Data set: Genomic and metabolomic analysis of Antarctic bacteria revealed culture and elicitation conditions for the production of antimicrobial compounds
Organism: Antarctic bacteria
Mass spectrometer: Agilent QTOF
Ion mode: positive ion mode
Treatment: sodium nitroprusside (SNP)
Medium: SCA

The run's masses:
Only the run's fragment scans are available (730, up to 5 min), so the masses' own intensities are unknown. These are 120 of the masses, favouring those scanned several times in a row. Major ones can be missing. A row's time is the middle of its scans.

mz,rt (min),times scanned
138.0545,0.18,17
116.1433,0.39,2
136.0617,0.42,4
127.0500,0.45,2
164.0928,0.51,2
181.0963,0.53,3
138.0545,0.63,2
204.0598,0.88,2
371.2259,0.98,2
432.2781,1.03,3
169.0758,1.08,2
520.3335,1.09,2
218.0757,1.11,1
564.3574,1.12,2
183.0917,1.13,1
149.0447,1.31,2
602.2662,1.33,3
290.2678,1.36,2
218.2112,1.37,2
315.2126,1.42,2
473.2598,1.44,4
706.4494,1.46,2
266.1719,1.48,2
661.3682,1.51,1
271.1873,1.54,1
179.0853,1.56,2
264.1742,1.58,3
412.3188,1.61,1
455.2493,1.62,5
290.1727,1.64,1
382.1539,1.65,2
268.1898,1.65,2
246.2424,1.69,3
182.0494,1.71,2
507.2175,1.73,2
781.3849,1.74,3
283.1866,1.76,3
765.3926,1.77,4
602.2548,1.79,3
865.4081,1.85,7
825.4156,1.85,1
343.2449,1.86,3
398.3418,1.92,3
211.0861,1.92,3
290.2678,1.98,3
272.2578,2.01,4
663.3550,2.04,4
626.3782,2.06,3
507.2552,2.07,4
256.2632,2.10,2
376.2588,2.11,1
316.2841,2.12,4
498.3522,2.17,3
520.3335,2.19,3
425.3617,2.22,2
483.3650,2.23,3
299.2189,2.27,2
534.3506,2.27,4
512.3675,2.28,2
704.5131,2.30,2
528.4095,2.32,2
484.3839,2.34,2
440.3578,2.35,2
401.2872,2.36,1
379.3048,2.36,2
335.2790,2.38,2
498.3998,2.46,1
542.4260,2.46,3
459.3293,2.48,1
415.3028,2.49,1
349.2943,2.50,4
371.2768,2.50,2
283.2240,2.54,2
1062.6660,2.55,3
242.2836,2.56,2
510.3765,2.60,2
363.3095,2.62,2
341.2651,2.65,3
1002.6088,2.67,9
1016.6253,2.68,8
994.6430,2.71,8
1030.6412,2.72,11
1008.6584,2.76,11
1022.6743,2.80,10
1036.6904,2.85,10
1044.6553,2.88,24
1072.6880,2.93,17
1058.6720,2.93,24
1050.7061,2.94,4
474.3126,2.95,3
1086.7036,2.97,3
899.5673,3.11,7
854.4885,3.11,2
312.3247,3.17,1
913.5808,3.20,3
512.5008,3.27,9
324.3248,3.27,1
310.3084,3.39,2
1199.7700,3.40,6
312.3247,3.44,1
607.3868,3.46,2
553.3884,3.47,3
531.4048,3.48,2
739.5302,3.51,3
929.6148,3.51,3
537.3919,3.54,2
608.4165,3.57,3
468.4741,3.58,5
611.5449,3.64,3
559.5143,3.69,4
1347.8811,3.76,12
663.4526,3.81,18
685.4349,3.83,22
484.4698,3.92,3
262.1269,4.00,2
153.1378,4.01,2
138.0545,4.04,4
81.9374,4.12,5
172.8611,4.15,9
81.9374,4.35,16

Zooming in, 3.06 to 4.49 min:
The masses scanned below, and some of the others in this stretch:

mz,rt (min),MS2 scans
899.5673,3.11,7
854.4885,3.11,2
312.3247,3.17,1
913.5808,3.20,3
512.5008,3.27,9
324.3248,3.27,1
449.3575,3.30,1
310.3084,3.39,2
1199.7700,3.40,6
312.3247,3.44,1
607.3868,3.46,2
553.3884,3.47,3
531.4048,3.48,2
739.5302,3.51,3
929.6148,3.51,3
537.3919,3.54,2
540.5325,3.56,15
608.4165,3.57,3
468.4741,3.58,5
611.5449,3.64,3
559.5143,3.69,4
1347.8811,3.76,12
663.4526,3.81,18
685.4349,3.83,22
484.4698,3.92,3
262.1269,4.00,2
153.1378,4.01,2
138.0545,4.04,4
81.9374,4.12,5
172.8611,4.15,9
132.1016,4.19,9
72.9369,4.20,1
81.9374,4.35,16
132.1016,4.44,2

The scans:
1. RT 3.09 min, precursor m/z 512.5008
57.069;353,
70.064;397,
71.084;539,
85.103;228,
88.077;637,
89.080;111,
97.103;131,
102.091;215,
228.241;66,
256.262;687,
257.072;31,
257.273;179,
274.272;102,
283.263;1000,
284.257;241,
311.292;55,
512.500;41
Ion formula C32H66NO3+; adduct and structure open. Confidence 0.99. Class: Fatty Acyls.
Peaks: 512.500 precursor; 311.292 C20H39O2+; 284.257 C17H34NO2+; 283.263 C18H35O2+; 274.272 C16H36NO2+; 256.262 C16H34NO+; 85.103 C6H13+; 71.084 C5H11+; 57.069 C4H9+

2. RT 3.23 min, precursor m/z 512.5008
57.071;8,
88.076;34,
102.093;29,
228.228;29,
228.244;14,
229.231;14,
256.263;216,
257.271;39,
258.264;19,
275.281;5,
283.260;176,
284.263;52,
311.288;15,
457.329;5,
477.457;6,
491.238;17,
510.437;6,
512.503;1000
Ion formula C32H66NO3+; adduct and structure open. Confidence 0.99.
Peaks: 512.503 precursor; 283.260 C18H35O2+; 256.263 C16H34NO+; 102.093 C5H12NO+; 88.076 C4H10NO+

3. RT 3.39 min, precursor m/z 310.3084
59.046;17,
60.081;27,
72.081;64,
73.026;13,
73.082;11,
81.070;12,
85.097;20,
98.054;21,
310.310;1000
Likely formula C20H39NO ([M+H]+, ion C20H40NO+). Confidence 0.96.
Possible structures for C20H39NO [M+H]+ (probability): 1-Hexadecanoylpyrrolidine, CCCCCCCCCCCCCCCC(=O)N1CCCC1 0.44; not listed 0.56
Peaks: 310.310 precursor; 81.070 C6H9+; 72.081 C4H10N+; 60.081 C3H10N+

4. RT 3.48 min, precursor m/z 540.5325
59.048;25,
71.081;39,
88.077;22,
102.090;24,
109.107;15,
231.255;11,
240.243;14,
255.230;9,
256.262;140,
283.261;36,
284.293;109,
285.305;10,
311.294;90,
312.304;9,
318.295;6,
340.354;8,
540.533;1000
Ion formula C34H70NO3+; adduct and structure open. Confidence 0.99.
Peaks: 540.533 precursor; 340.354 C22H46NO+; 311.294 C20H39O2+; 284.293 C18H38NO+; 283.261 C18H35O2+; 256.262 C16H34NO+; 255.230 C16H31O2+; 102.090 C5H12NO+; 59.048 C3H7O+

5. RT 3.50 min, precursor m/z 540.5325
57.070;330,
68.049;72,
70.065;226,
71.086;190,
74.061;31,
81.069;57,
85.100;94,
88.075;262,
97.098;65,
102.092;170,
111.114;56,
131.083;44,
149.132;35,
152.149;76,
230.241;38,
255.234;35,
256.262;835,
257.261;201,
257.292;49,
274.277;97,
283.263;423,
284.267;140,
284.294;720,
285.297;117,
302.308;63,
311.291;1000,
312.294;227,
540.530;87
Ion formula C34H70NO3+; adduct and structure open. Confidence 0.99.
Peaks: 540.530 precursor; 311.291 C20H39O2+; 284.294 C18H38NO+; 283.263 C18H35O2+; 256.262 C16H34NO+; 102.092 C5H12NO+; 88.075 C4H10NO+; 85.100 C6H13+; 81.069 C6H9+; 71.086 C5H11+; 70.065 C4H8N+; 68.049 C4H6N+; 57.070 C4H9+

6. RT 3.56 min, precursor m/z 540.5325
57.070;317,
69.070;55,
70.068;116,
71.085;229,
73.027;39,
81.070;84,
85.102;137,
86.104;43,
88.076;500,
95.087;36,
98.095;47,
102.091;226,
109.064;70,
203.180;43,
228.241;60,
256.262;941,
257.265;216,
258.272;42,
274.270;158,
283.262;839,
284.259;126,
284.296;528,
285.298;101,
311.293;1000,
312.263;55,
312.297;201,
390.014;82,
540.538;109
Ion formula C34H70NO3+; adduct and structure open. Confidence 0.99.
Peaks: 540.538 precursor; 311.293 C20H39O2+; 284.296 C18H38NO+; 284.259 C17H34NO2+; 283.262 C18H35O2+; 256.262 C16H34NO+; 203.180 C15H23+; 109.064 C7H9O+; 102.091 C5H12NO+; 98.095 C6H12N+; 88.076 C4H10NO+; 85.102 C6H13+; 81.070 C6H9+; 71.085 C5H11+; 69.070 C5H9+; 57.070 C4H9+

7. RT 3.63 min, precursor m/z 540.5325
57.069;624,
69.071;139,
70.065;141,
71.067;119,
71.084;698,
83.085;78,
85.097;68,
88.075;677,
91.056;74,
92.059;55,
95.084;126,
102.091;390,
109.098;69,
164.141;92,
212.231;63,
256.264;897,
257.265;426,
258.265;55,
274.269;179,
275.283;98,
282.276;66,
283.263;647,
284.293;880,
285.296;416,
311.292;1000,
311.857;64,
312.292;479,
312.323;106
Ion formula C34H70NO3+; adduct and structure open. Confidence 0.95. Class: Fatty Acyls.
Peaks: 312.323 C20H42NO+; 312.292 C19H38NO2+; 311.292 C20H39O2+; 284.293 C18H38NO+; 283.263 C18H35O2+; 282.276 C18H36NO+; 256.264 C16H34NO+; 164.141 C11H18N+; 102.091 C5H12NO+; 95.084 C7H11+; 91.056 C7H7+; 88.075 C4H10NO+; 83.085 C6H11+; 71.084 C5H11+; 70.065 C4H8N+; 69.071 C5H9+; 57.069 C4H9+

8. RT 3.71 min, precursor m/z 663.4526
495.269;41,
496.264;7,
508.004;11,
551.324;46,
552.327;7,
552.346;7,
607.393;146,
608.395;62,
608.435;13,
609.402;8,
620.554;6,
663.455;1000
[M+H]+ of C42H63O4P. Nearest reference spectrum Tris(2,4-di-tert-butylphenyl)phosphate, c1cc(OP(=O)(Oc2ccc(C(C)(C)C)cc2C(C)(C)C)Oc2ccc(C(C)(C)C)cc2C(C)(C)C)c(C(C)(C)C)cc1C(C)(C)C; the fit is partial, so an isomer is as likely. Compound class: Organic phosphoric acids and derivatives.
Peaks: 663.455 precursor; 609.402 C38H58O4P+ loss of C4H6; 607.393 C38H56O4P+ loss of C4H8; 551.324 C34H48O4P+; 495.269 C30H40O4P+

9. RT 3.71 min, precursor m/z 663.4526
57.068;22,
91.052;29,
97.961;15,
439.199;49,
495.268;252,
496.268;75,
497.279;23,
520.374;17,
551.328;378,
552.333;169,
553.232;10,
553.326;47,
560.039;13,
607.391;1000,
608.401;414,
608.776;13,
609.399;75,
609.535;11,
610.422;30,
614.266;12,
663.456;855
[M+H]+ of Tris(2,4-di-tert-butylphenyl)phosphate (C42H63O4P); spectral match. CC(C)(C)c1ccc(OP(=O)(Oc2ccc(C(C)(C)C)cc2C(C)(C)C)Oc2ccc(C(C)(C)C)cc2C(C)(C)C)c(C(C)(C)C)c1. Class: Organic acids and derivatives / Organic phosphoric acids and derivatives.
Peaks: 663.456 precursor; 609.399 C38H58O4P+ loss of C4H6; 607.391 C38H56O4P+ loss of C4H8; 551.328 C34H48O4P+; 497.279 C30H42O4P+; 495.268 C30H40O4P+

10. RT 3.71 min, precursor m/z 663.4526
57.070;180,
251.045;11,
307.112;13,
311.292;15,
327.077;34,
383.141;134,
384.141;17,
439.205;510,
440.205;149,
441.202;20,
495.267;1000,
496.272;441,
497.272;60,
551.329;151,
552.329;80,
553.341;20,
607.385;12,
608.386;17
[M+H]+ of C42H63O4P. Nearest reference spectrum Tris(2,4-di-tert-butylphenyl)phosphate, c1(C(C)(C)C)ccc(OP(=O)(Oc2ccc(C(C)(C)C)cc2C(C)(C)C)Oc2ccc(C(C)(C)C)cc2C(C)(C)C)c(C(C)(C)C)c1; the fit is partial, so an isomer is as likely.
Peaks: 553.341 C34H50O4P+; 551.329 C34H48O4P+; 495.267 C30H40O4P+; 439.205 C26H32O4P+; 383.141 C22H24O4P+

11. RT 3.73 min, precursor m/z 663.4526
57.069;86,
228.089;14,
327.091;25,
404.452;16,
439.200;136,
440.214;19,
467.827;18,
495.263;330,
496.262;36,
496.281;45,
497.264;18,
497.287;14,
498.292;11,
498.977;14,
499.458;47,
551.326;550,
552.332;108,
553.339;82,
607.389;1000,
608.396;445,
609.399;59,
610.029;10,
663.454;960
Level 3: C42H63O4P | [M+H]+ | Tris(2,4-di-tert-butylphenyl)phosphate or isomer | CC(C)(C)c1ccc(OP(=O)(Oc2ccc(C(C)(C)C)cc2C(C)(C)C)Oc2ccc(C(C)(C)C)cc2C(C)(C)C)c(C(C)(C)C)c1.
Peaks: 663.454 precursor; 607.389 C38H56O4P+ loss of C4H8; 553.339 C34H50O4P+; 551.326 C34H48O4P+; 495.263 C30H40O4P+; 439.200 C26H32O4P+

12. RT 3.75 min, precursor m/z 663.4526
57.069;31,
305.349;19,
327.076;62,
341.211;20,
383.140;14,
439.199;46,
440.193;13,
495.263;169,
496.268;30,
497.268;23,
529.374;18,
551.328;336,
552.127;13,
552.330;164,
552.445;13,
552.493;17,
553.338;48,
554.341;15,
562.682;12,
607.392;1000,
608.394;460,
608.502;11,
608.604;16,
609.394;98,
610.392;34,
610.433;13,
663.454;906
[M+H]+ of C42H63O4P. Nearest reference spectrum Tris(2,4-di-tert-butylphenyl)phosphate, c1cc(OP(=O)(Oc2ccc(C(C)(C)C)cc2C(C)(C)C)Oc2ccc(C(C)(C)C)cc2C(C)(C)C)c(C(C)(C)C)cc1C(C)(C)C; the fit is partial, so an isomer is as likely.
Peaks: 663.454 precursor; 607.392 C38H56O4P+ loss of C4H8; 553.338 C34H50O4P+; 551.328 C34H48O4P+; 495.263 C30H40O4P+; 383.140 C22H24O4P+; 327.076 C18H16O4P+

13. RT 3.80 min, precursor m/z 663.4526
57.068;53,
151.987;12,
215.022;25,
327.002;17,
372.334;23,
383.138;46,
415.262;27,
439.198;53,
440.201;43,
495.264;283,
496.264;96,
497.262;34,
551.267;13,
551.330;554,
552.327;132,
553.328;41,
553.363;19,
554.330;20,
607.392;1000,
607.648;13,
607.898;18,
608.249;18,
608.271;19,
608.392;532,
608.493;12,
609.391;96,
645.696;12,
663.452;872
Level 2: Tris(2,4-di-tert-butylphenyl)phosphate | C42H63O4P | [M+H]+ | CC(C)(C)c1ccc(OP(=O)(Oc2ccc(C(C)(C)C)cc2C(C)(C)C)Oc2ccc(C(C)(C)C)cc2C(C)(C)C)c(C(C)(C)C)c1 Stereochemistry is not determined.
Peaks: 663.452 precursor; 607.392 C38H56O4P+ loss of C4H8; 551.330 C34H48O4P+; 495.264 C30H40O4P+; 383.138 C22H24O4P+

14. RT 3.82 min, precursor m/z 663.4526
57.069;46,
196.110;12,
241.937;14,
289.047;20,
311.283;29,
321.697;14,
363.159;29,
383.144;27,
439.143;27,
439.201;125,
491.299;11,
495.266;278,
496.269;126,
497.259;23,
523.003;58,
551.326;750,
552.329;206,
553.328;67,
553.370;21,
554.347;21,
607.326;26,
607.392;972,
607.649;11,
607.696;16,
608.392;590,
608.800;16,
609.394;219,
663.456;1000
Tris(2,4-di-tert-butylphenyl)phosphate, C42H63O4P, [M+H]+, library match (level 2). SMILES CC(C)(C)c1ccc(OP(=O)(Oc2ccc(C(C)(C)C)cc2C(C)(C)C)Oc2ccc(C(C)(C)C)cc2C(C)(C)C)c(C(C)(C)C)c1. Compound class: Organic phosphoric acids and derivatives.
Peaks: 663.456 precursor; 607.392 C38H56O4P+ loss of C4H8; 551.326 C34H48O4P+; 495.266 C30H40O4P+; 439.201 C26H32O4P+

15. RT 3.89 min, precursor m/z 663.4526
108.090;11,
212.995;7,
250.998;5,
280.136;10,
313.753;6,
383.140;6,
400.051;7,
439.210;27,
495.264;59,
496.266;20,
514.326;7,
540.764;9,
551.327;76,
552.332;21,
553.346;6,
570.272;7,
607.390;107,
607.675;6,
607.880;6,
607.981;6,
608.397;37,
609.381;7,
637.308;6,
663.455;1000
Tentative: Tris(2,4-di-tert-butylphenyl)phosphate (C42H63O4P, [M+H]+), CC(C)(C)c1ccc(OP(=O)(Oc2ccc(C(C)(C)C)cc2C(C)(C)C)Oc2ccc(C(C)(C)C)cc2C(C)(C)C)c(C(C)(C)C)c1, or a close isomer. (Organic acids and derivatives > Organic phosphoric acids and derivatives).
Peaks: 663.455 precursor; 607.390 C38H56O4P+ loss of C4H8; 551.327 C34H48O4P+; 495.264 C30H40O4P+; 383.140 C22H24O4P+

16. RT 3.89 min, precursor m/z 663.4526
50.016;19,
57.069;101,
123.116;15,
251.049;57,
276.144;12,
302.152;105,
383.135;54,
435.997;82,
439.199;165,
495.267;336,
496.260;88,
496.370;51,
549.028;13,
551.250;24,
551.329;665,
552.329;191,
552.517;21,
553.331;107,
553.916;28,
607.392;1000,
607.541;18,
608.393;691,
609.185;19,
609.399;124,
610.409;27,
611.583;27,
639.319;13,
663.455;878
Tentative: Tris(2,4-di-tert-butylphenyl)phosphate (C42H63O4P, [M+H]+), CC(C)(C)c1ccc(OP(=O)(Oc2ccc(C(C)(C)C)cc2C(C)(C)C)Oc2ccc(C(C)(C)C)cc2C(C)(C)C)c(C(C)(C)C)c1, or a close isomer. Compound class: Organic acids and derivatives / Organic phosphoric acids and derivatives.
Peaks: 663.455 precursor; 609.399 C38H58O4P+ loss of C4H6; 607.392 C38H56O4P+ loss of C4H8; 551.329 C34H48O4P+; 495.267 C30H40O4P+

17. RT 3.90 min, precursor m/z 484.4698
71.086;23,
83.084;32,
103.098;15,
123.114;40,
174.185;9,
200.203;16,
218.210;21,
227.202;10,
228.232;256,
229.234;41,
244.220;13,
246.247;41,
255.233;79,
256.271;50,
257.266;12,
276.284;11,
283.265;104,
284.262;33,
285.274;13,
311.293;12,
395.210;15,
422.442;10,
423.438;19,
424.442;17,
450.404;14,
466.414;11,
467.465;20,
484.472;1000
Low-mass fragments fit 103.098 C3H11N4+, 83.084 C6H11+, 71.086 C5H11+. No formula scored well. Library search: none.

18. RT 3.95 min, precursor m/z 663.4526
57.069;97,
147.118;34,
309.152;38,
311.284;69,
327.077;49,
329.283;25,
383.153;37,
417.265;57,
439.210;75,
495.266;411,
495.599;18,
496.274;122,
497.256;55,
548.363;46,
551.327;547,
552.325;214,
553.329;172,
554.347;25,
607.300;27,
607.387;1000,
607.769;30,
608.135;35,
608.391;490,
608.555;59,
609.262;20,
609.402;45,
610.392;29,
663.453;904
[M+H]+ of C42H63O4P. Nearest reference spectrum Tris(2,4-di-tert-butylphenyl)phosphate, CC(C)(C)c1ccc(OP(=O)(Oc2ccc(C(C)(C)C)cc2C(C)(C)C)Oc2ccc(C(C)(C)C)cc2C(C)(C)C)c(C(C)(C)C)c1; the fit is partial, so an isomer is as likely.
Peaks: 663.453 precursor; 609.402 C38H58O4P+ loss of C4H6; 607.387 C38H56O4P+ loss of C4H8; 551.327 C34H48O4P+; 495.266 C30H40O4P+

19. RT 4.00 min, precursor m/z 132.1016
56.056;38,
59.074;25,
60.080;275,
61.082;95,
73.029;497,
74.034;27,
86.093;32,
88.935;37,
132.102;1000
Ion formula C6H14NO2+; adduct and structure open. Confidence 1.00.
Possible structures (probability): 2-formyloxyethyl(trimethyl)azanium, C[N+](C)(C)CCOC=O as [M]+ 0.18; Beta-alanine betaine, C[N+](C)(C)CCC(=O)[O-] as [M+H]+ 0.05; not listed 0.77
Peaks: 132.102 precursor; 73.029 C3H5O2+ loss of C3H9N; 60.080 C3H10N+ loss of C3H4O2

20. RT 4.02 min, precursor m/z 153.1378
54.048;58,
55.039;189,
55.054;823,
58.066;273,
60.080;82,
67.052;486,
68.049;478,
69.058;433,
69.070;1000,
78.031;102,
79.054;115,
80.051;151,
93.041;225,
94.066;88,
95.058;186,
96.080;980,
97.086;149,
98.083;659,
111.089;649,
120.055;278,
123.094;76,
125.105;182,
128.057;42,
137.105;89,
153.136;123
Ion formula C9H17N2+; adduct and structure open. Confidence 1.00. Class: Azepanes.
Peaks: 137.105 C8H13N2+ loss of CH4; 96.080 C6H10N+ loss of C3H7N; 94.066 C6H8N+ loss of C3H9N; 79.054 C6H7+ loss of C3H10N2; 69.070 C5H9+ loss of C4H8N2; 68.049 C4H6N+ loss of C5H11N; 67.052 C5H7+ loss of C4H10N2; 60.080 C3H10N+ loss of C6H7N; 58.066 C3H8N+ loss of C6H9N; 55.054 C4H7+ loss of C5H10N2

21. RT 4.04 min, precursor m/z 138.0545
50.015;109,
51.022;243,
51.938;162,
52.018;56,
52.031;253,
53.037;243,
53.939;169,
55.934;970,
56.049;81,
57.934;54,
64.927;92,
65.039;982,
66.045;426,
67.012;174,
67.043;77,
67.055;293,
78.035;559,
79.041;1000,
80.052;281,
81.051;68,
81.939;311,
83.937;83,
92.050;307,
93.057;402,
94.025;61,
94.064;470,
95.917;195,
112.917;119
Ion formula C7H8NO2+; adduct and structure open. Confidence 1.00.
Peaks: 94.064 C6H8N+ loss of CO2; 92.050 C6H6N+ loss of CH2O2; 78.035 C5H4N+ loss of C2H4O2; 67.055 C5H7+ loss of C2HNO2; 65.039 C5H5+ loss of C2H3NO2; 56.049 C3H6N+ loss of C4H2O2; 53.037 C4H5+ loss of C3H3NO2; 52.018 C3H2N+ loss of C4H6O2; 51.022 C4H3+ loss of C3H5NO2

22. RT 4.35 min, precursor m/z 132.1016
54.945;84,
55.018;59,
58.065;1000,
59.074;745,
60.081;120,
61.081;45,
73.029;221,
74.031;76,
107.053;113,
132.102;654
Ion formula C6H14NO2+; adduct and structure open. Confidence 1.00.
Possible structures for C6H13NO2 [M+H]+ (probability): Beta-alanine betaine, C[N+](C)(C)CCC(=O)[O-] 0.52; not listed 0.48
Peaks: 132.102 precursor; 73.029 C3H5O2+ loss of C3H9N; 60.081 C3H10N+ loss of C3H4O2; 58.065 C3H8N+ loss of C3H6O2; 55.018 C3H3O+

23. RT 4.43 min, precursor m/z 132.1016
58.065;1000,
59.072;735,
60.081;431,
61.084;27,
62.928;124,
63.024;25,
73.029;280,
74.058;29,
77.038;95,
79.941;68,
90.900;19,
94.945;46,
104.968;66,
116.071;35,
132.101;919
Ion formula C6H14NO2+; adduct and structure open. Confidence 1.00. Class: Organonitrogen compounds.
Possible structures for C6H13NO2 [M+H]+ (probability): Beta-alanine betaine, C[N+](C)(C)CCC(=O)[O-] 0.52; not listed 0.48
Peaks: 132.101 precursor; 73.029 C3H5O2+ loss of C3H9N; 60.081 C3H10N+ loss of C3H4O2; 58.065 C3H8N+ loss of C3H6O2

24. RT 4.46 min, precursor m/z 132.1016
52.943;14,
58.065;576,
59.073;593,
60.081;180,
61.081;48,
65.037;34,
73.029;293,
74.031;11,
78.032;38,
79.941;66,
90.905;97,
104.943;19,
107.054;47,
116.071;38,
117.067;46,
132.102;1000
Ion formula C6H14NO2+; adduct and structure open. Confidence 1.00. Class: Organonitrogen compounds.
Possible structures for C6H13NO2 [M+H]+ (probability): Beta-alanine betaine, C[N+](C)(C)CCC(=O)[O-] 0.52; not listed 0.48
Peaks: 132.102 precursor; 116.071 C5H10NO2+ loss of CH4; 73.029 C3H5O2+ loss of C3H9N; 65.037 C5H5+; 60.081 C3H10N+ loss of C3H4O2; 58.065 C3H8N+ loss of C3H6O2

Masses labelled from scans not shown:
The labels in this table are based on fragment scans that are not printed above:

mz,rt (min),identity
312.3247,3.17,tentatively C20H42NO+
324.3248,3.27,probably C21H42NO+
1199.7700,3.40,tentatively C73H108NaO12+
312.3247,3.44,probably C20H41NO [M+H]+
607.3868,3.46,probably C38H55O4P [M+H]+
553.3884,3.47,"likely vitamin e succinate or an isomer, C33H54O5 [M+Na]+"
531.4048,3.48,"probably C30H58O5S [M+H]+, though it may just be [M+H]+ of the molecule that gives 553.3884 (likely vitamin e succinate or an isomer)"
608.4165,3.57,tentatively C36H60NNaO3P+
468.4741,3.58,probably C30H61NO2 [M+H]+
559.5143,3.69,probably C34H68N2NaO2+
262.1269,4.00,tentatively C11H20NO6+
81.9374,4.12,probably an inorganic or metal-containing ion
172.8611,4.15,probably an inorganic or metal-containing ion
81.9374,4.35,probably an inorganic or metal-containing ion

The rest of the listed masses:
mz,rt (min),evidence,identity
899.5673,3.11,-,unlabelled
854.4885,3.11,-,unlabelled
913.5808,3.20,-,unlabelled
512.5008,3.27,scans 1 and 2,C32H66NO3+
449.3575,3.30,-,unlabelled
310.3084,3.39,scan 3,probably C20H39NO [M+H]+
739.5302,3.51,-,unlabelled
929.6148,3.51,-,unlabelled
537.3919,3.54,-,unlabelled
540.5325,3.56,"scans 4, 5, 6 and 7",C34H70NO3+
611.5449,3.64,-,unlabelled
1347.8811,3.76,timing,"probably [2M+Na]+ of the molecule that gives 663.4526 (putatively Tris(2,4-di-tert-butylphenyl)phosphate), usually a lab contaminant"
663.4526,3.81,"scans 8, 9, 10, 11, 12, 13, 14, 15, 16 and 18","putatively Tris(2,4-di-tert-butylphenyl)phosphate, C42H63O4P [M+H]+, usually a lab contaminant"
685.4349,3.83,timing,"probably [M+Na]+ of the molecule that gives 663.4526 (putatively Tris(2,4-di-tert-butylphenyl)phosphate), usually a lab contaminant"
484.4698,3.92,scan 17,unlabelled
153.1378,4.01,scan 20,C9H17N2+
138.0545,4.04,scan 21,C7H8NO2+
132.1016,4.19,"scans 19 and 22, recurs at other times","C6H14NO2+ (perhaps background, or a peak's tail)"
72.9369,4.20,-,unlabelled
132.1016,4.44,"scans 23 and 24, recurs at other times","C6H14NO2+ (perhaps background, or a peak's tail)"

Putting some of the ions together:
- At 3.81 min, 3 masses probably come from one molecule, putatively Tris(2,4-di-tert-butylphenyl)phosphate (C42H63O4P), usually a lab contaminant: 663.4526 [M+H]+, 685.4349 [M+Na]+ and 1347.8811 [2M+Na]+.